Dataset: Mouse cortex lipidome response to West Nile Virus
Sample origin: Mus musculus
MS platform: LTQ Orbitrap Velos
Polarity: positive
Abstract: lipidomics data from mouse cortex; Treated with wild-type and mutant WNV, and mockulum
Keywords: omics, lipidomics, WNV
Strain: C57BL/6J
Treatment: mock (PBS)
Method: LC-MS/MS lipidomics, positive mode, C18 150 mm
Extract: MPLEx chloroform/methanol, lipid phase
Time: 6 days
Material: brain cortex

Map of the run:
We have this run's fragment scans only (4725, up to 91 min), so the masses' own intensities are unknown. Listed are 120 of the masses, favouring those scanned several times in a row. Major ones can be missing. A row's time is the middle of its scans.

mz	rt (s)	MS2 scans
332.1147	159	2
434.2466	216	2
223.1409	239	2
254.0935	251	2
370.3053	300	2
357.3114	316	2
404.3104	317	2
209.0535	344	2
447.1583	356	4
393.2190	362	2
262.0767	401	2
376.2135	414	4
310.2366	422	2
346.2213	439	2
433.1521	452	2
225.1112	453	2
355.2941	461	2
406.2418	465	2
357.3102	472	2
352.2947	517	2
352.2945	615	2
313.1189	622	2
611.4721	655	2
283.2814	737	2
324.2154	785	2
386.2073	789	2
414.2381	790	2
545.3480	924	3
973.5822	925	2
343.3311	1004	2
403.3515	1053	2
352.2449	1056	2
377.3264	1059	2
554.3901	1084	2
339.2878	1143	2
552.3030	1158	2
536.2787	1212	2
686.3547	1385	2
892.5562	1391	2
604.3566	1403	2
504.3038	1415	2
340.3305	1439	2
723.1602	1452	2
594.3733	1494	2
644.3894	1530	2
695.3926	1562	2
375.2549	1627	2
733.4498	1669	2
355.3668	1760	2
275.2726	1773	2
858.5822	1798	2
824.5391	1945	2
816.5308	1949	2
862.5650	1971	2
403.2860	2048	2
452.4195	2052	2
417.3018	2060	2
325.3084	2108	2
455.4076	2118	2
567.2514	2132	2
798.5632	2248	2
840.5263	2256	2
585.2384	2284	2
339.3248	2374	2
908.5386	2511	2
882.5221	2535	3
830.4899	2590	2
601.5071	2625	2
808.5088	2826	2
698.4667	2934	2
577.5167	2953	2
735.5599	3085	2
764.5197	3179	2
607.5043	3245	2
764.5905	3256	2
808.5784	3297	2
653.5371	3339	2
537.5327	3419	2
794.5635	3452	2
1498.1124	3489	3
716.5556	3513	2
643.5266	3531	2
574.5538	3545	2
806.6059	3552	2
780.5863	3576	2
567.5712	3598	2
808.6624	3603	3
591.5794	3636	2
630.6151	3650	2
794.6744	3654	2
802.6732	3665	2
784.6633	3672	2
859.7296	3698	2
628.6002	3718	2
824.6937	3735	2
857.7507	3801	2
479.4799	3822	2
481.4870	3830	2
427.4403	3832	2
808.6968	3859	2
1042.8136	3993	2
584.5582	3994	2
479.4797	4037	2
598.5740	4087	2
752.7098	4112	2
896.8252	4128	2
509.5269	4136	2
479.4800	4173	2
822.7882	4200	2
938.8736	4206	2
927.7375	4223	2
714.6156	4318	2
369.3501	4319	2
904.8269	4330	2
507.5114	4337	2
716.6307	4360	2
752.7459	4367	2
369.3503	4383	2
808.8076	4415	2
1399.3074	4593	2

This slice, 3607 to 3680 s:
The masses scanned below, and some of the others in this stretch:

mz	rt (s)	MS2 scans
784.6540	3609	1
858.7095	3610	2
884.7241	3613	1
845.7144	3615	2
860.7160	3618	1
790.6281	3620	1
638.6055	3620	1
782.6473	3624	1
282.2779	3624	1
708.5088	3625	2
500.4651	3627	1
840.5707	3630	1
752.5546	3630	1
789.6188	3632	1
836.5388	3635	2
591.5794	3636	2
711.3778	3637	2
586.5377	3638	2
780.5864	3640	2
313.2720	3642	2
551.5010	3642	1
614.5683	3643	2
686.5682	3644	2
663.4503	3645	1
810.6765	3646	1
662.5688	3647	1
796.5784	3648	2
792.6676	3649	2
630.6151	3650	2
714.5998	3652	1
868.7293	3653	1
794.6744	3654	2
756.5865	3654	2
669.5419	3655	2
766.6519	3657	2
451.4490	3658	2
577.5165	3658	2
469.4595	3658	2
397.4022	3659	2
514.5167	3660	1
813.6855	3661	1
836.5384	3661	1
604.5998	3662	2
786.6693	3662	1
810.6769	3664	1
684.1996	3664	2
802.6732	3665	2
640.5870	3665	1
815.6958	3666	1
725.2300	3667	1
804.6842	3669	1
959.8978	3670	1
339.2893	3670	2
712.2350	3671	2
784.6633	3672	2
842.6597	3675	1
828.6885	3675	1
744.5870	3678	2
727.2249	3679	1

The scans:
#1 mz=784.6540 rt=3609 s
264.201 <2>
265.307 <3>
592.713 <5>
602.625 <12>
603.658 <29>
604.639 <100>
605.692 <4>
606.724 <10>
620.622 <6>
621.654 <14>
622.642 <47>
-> Tentative composition C46H88NO8+. The selected precursor is its M+2 isotope peak.

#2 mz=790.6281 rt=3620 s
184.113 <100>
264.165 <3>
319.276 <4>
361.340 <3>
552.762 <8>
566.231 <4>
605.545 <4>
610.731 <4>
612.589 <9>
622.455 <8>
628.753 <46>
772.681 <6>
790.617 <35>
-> Tentative composition C44H89NO8P+.

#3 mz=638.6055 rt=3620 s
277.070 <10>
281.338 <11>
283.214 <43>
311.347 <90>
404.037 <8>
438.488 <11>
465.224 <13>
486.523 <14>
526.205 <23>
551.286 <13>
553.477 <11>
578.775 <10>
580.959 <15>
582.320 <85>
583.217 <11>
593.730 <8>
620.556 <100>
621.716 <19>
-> Tentative composition C40H80NO4+. Much of the strong signal is not assigned to this ion.

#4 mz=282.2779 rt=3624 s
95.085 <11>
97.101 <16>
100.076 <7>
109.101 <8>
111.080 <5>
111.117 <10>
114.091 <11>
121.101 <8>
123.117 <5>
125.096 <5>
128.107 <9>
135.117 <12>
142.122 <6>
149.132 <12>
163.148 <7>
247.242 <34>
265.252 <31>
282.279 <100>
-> Tentatively the lipid FA 18:1 amide (C18H35NO, [M+H]+).
Annotated peaks:
95.085: C7H11+ (loss of C11H25NO)
97.101: C7H13+ (loss of C11H23NO)
100.076: C5H10NO+ (loss of C13H26)
109.101: C8H13+ (loss of C10H23NO)
111.080: C7H11O+ (loss of C11H25N)
111.117: C8H15+ (loss of C10H21NO)
114.091: C6H12NO+ (loss of C12H24)
121.101: C9H13+
123.117: C9H15+ (loss of C9H21NO)
125.096: C8H13O+ (loss of C10H23N)
128.107: C7H14NO+ (loss of C11H22)
135.117: C10H15+
142.122: C8H16NO+ (loss of C10H20)
149.132: C11H17+
247.242: C18H31+ (loss of H2O + NH3)
265.252: C18H33O+ (loss of NH3)
282.279: C18H36NO+ (precursor)

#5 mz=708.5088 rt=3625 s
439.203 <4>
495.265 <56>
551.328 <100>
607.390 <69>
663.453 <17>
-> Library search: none. Formula candidates: C44H71NO4P+ 0.14. Losses from the precursor: C2H7N to 663.453.

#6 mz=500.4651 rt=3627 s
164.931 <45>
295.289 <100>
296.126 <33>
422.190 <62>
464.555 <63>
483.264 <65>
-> The ion is C30H62NO4+. This scan alone may not settle the call.

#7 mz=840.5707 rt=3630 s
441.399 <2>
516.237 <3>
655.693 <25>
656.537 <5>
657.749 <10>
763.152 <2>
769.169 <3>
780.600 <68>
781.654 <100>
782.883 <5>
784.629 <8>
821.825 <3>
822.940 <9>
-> Tentative composition C46H83NO10P+. This scan alone may not settle the call.

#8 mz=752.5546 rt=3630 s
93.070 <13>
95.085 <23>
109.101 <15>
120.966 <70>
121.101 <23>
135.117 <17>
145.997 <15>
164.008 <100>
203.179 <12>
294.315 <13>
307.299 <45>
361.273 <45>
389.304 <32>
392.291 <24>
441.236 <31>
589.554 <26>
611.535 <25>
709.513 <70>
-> The ion is C41H80NNaO7P+. Likely class: Glycerophospholipids. Another ion of the same compound would help confirm this.
Annotated peaks:
93.070: C7H9+
95.085: C7H11+
109.101: C8H13+
121.101: C9H13+
135.117: C10H15+
145.997: C2H6NNaO3P+
164.008: C2H8NNaO4P+
203.179: C15H23+
294.315: C20H40N+
307.299: C21H39O+
361.273: C23H37O3+
389.304: C25H41O3+
441.236: C21H39NaO6P+
611.535: C39H72NaO3+ (loss of C2H8NO4P)
709.513: C39H75NaO7P+ (loss of C2H5N)

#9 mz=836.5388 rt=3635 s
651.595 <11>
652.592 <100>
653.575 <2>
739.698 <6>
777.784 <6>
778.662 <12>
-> Probably PS 40:6, C46H78NO10P, as [M+H]+. This scan alone may not settle the call.
Annotated peaks:
651.595: C44H77NO2+•

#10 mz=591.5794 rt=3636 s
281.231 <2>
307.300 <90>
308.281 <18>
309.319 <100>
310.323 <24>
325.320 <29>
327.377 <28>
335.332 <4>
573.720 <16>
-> Tentative composition C38H75N2O2+. This scan alone may not settle the call.

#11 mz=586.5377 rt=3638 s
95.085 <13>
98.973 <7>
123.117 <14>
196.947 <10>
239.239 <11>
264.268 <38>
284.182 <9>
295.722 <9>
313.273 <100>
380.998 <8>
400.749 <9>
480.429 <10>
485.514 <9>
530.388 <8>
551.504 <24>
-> The ion is C35H72NO5+. This scan alone may not settle the call.
Annotated peaks:
95.085: C7H11+
123.117: C9H15+
264.268: C18H34N+
313.273: C19H37O3+
551.504: C35H67O4+ (loss of H2O + NH3)

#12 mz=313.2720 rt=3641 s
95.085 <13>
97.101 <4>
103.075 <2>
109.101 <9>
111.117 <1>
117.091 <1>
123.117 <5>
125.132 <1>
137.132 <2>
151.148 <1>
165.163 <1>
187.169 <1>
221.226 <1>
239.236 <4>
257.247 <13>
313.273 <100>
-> The ion is C19H37O3+.
Annotated peaks:
95.085: C7H11+
97.101: C7H13+
103.075: C5H11O2+
109.101: C8H13+
111.117: C8H15+
117.091: C6H13O2+ (loss of C13H24O)
123.117: C9H15+ (loss of C10H22O3)
125.132: C9H17+ (loss of C10H20O3)
137.132: C10H17+ (loss of C9H20O3)
151.148: C11H19+ (loss of C8H18O3)
165.163: C12H21+ (loss of C7H16O3)
187.169: C11H23O2+ (loss of C8H14O)
221.226: C16H29+ (loss of C3H8O3)
239.236: C16H31O+ (loss of C3H6O2)
257.247: C16H33O2+ (loss of C3H4O)
313.273: C19H37O3+ (precursor)

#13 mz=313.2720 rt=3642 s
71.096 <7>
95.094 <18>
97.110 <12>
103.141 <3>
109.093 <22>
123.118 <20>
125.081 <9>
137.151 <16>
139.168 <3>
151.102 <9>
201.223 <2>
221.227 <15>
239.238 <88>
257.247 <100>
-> Tentative composition C19H37O3+.

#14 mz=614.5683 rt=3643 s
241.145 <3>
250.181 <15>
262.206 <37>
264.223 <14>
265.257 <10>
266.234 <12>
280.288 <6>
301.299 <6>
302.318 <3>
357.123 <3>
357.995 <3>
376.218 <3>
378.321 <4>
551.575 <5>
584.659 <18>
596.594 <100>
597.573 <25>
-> Tentative composition C37H76NO5+. This scan alone may not settle the call.

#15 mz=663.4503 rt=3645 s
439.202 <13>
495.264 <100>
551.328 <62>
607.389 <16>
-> [M+H]+ of C42H63O4P, probably Tris(2,4-di-tert-butylphenyl)phosphate, CC(C)(C)c1ccc(OP(=O)(Oc2ccc(C(C)(C)C)cc2C(C)(C)C)Oc2ccc(C(C)(C)C)cc2C(C)(C)C)c(C(C)(C)C)c1. Likely class: Organic phosphoric acids and derivatives.
Chance of each structure for C42H63O4P [M+H]+:
Tris(2,4-di-tert-butylphenyl)phosphate, CC(C)(C)c1ccc(OP(=O)(Oc2ccc(C(C)(C)C)cc2C(C)(C)C)Oc2ccc(C(C)(C)C)cc2C(C)(C)C)c(C(C)(C)C)c1 (80%)
tris(3,5-ditert-butylphenyl) phosphate, CC(C)(C)c1cc(OP(=O)(Oc2cc(C(C)(C)C)cc(C(C)(C)C)c2)Oc2cc(C(C)(C)C)cc(C(C)(C)C)c2)cc(C(C)(C)C)c1 (4%)
not listed (16%)
Annotated peaks:
439.202: C26H32O4P+
495.264: C30H40O4P+ (loss of C12H24)
551.328: C34H48O4P+ (loss of C8H16)
607.389: C38H56O4P+ (loss of C4H8)

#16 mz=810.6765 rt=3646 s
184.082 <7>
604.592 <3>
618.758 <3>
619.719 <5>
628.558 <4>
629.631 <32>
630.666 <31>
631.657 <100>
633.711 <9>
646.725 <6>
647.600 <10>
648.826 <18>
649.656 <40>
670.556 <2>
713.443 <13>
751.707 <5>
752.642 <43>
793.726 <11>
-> Tentative composition C48H92NO8+. This scan alone may not settle the call.

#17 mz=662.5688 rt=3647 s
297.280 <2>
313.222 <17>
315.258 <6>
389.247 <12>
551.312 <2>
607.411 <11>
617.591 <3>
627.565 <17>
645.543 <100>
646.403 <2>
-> Tentative composition C41H76NO5+.
Annotated peaks:
645.543: C41H73O5+ (loss of NH3)

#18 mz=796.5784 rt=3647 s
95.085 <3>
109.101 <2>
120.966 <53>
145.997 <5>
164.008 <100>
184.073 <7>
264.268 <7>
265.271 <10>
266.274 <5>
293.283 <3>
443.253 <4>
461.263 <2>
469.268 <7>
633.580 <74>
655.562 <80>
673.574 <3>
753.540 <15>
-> Tentative composition C43H84NNaO8P+.
Annotated peaks:
145.997: C2H6NNaO3P+
164.008: C2H8NNaO4P+
264.268: C18H34N+
469.268: C23H43NaO6P+
655.562: C41H76NaO4+ (loss of C2H8NO4P)
753.540: C41H79NaO8P+ (loss of C2H5N)

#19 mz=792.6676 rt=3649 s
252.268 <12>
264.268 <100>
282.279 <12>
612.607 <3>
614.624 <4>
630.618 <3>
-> C48H90NO7+; most likely C48H91NO8 as [M+H-H2O]+. No structure assigned.
Annotated peaks:
252.268: C17H34N+
264.268: C18H34N+
282.279: C18H36NO+
614.624: C42H80NO+ (loss of C6H10O6)

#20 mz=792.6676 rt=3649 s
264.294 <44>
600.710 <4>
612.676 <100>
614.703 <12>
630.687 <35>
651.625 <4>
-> The ion is C48H90NO7+. This scan alone may not settle the call.

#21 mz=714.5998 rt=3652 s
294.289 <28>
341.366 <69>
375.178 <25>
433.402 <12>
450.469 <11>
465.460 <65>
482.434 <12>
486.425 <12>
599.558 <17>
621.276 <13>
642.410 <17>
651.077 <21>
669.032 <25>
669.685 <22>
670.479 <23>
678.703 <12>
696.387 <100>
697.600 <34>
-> Tentative composition C45H80NO5+. This scan alone may not settle the call.

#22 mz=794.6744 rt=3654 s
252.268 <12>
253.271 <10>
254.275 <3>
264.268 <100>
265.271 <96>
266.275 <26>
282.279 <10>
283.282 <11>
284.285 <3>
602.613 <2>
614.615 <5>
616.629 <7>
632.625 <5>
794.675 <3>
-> The ion is C48H90NO7+. The selected precursor is its M+2 isotope peak.

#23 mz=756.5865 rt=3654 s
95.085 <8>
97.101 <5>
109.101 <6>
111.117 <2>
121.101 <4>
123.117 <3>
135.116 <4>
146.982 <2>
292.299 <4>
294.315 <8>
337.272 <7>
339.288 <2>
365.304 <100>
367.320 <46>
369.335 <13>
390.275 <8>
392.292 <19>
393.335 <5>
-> C43H83NO7P+; most likely C43H82NO7P as [M+H]+. No structure assigned.
Annotated peaks:
95.085: C7H11+
97.101: C7H13+
109.101: C8H13+
121.101: C9H13+
294.315: C20H40N+
337.272: C21H37O3+
365.304: C23H41O3+
367.320: C23H43O3+
369.335: C23H45O3+
390.275: C20H41NO4P+
392.292: C20H43NO4P+
393.335: C25H45O3+

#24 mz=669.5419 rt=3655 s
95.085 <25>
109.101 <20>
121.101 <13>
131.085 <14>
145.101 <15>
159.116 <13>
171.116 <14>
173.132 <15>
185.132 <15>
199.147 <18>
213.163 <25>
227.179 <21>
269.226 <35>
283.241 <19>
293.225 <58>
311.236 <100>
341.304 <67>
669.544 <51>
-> Lipid DG 18:0_22:6 (C43H72O5, [M+H]+), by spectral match. Double-bond positions are not determined.
Annotated peaks:
95.085: C7H11+
109.101: C8H13+
121.101: C9H13+
131.085: C10H11+
145.101: C11H13+
159.116: C12H15+
171.116: C13H15+
173.132: C13H17+
185.132: C14H17+
199.147: C15H19+
213.163: C16H21+
227.179: C17H23+
269.226: C20H29+
283.241: C21H31+
293.225: C22H29+
311.236: C22H31O+
341.304: C21H41O3+
669.544: C43H73O5+ (precursor)

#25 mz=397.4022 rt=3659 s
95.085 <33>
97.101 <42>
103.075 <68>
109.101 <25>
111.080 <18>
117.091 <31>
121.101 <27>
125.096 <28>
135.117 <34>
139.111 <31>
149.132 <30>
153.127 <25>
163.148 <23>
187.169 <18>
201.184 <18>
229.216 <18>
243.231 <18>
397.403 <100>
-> Tentative composition C26H53O2+.
Annotated peaks:
95.085: C7H11+
97.101: C7H13+
103.075: C5H11O2+
109.101: C8H13+
111.080: C7H11O+
117.091: C6H13O2+
121.101: C9H13+
125.096: C8H13O+
135.117: C10H15+
139.111: C9H15O+
149.132: C11H17+
153.127: C10H17O+
163.148: C12H19+
187.169: C11H23O2+
201.184: C12H25O2+ (loss of C14H28)
229.216: C14H29O2+ (loss of C12H24)
243.231: C15H31O2+ (loss of C11H22)
397.403: C26H53O2+ (precursor)

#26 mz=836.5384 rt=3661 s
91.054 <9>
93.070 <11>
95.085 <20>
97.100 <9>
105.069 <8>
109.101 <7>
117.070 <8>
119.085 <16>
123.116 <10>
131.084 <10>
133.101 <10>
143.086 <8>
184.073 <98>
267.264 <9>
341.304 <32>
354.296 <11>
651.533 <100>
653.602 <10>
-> phosphatidylserine; PS 40:6; C46H78NO10P; [M+H]+.
Annotated peaks:
91.054: C7H7+
93.070: C7H9+
95.085: C7H11+
97.100: C7H13+
105.069: C8H9+
109.101: C8H13+
117.070: C9H9+
119.085: C9H11+
123.116: C9H15+
133.101: C10H13+
143.086: C11H11+
341.304: C21H41O3+

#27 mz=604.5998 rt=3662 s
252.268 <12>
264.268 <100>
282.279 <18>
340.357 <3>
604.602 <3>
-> The ion is C40H78NO2+. Likely class: Sphingolipids.
Annotated peaks:
252.268: C17H34N+
264.268: C18H34N+
282.279: C18H36NO+
604.602: C40H78NO2+ (precursor)

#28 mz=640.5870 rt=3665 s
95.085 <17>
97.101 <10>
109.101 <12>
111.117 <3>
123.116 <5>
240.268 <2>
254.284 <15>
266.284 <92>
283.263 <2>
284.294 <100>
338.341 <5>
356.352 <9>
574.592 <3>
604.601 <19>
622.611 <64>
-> The ion is C39H78NO5+.
Annotated peaks:
95.085: C7H11+
97.101: C7H13+
109.101: C8H13+
123.116: C9H15+
254.284: C17H36N+
266.284: C18H36N+
284.294: C18H38NO+
338.341: C22H44NO+
356.352: C22H46NO2+

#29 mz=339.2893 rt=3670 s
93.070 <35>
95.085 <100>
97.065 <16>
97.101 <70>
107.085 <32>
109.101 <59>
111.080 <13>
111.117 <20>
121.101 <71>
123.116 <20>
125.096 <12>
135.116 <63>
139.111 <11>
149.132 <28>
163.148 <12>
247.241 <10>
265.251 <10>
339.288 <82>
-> The ion is C21H39O3+.
Annotated peaks:
93.070: C7H9+
95.085: C7H11+
97.065: C6H9O+
97.101: C7H13+
107.085: C8H11+
109.101: C8H13+
111.080: C7H11O+
111.117: C8H15+
121.101: C9H13+
123.116: C9H15+
125.096: C8H13O+
135.116: C10H15+
139.111: C9H15O+
149.132: C11H17+ (loss of C10H22O3)
163.148: C12H19+ (loss of C9H20O3)
247.241: C18H31+ (loss of C3H8O3)
265.251: C18H33O+ (loss of C3H6O2)
339.288: C21H39O3+ (precursor)

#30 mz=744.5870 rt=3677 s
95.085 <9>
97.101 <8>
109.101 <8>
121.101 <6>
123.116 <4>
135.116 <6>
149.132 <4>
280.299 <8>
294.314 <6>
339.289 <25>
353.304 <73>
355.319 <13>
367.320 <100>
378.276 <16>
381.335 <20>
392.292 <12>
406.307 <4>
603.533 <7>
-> C42H83NO7P+; most likely C42H82NO7P as [M+H]+. No structure assigned. Likely class: Glycerophospholipids.
Annotated peaks:
95.085: C7H11+
97.101: C7H13+
109.101: C8H13+
121.101: C9H13+
123.116: C9H15+
135.116: C10H15+
149.132: C11H17+
280.299: C19H38N+
294.314: C20H40N+
339.289: C21H39O3+
353.304: C22H41O3+
355.319: C22H43O3+
367.320: C23H43O3+
378.276: C19H41NO4P+
381.335: C24H45O3+
392.292: C20H43NO4P+
406.307: C21H45NO4P+
603.533: C39H71O4+

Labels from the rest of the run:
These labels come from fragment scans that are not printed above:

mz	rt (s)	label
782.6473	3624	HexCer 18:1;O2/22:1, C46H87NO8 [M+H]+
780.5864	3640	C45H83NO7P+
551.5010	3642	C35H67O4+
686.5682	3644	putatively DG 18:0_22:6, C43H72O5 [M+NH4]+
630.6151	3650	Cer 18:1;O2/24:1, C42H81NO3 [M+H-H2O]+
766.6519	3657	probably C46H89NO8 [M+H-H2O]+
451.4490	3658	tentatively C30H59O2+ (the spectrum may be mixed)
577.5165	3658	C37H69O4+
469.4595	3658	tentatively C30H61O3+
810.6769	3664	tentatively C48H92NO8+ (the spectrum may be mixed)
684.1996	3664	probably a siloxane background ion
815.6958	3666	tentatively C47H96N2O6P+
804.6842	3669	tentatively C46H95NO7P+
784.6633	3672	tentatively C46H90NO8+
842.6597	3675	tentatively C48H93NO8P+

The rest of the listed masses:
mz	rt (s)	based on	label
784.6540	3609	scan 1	perhaps an isotope peak of C46H88NO8+
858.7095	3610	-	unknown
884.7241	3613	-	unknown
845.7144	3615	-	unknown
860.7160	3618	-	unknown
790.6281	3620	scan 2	tentatively C44H89NO8P+
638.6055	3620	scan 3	tentatively C40H80NO4+ (the spectrum may be mixed)
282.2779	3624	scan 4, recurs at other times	tentatively FA 18:1 amide, C18H35NO [M+H]+, usually a lab contaminant (perhaps background, or a peak's tail)
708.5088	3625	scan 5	unknown
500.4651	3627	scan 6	probably C30H62NO4+
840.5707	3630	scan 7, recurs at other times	tentatively C46H83NO10P+ (perhaps background, or a peak's tail)
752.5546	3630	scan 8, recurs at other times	probably C41H80NNaO7P+ (perhaps background, or a peak's tail)
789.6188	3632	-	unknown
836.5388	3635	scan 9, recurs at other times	likely PS 40:6, C46H78NO10P [M+H]+ (perhaps background, or a peak's tail)
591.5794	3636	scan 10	tentatively C38H75N2O2+
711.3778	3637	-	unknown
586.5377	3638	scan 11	probably C35H72NO5+
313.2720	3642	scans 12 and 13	C19H37O3+
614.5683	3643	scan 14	tentatively C37H76NO5+
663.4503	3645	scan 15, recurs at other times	likely Tris(2,4-di-tert-butylphenyl)phosphate, C42H63O4P [M+H]+, usually a lab contaminant (perhaps background, or a peak's tail)
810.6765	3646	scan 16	tentatively C48H92NO8+
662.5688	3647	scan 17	tentatively C41H76NO5+
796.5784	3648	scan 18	tentatively C43H84NNaO8P+
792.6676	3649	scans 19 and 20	probably C48H91NO8 [M+H-H2O]+
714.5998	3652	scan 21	tentatively C45H80NO5+
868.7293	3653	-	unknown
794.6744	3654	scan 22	perhaps an isotope peak of C48H90NO7+
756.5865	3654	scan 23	probably C43H82NO7P [M+H]+
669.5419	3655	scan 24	putatively DG 18:0_22:6, C43H72O5 [M+H]+
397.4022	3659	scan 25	tentatively C26H53O2+
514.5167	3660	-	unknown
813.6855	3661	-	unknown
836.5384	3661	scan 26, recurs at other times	PS 40:6, C46H78NO10P [M+H]+ (perhaps background, or a peak's tail)
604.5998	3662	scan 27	C40H78NO2+
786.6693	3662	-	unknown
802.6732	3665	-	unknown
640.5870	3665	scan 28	C39H78NO5+
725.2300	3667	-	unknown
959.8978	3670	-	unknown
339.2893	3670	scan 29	C21H39O3+
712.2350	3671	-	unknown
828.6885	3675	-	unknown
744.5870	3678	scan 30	probably C42H82NO7P [M+H]+
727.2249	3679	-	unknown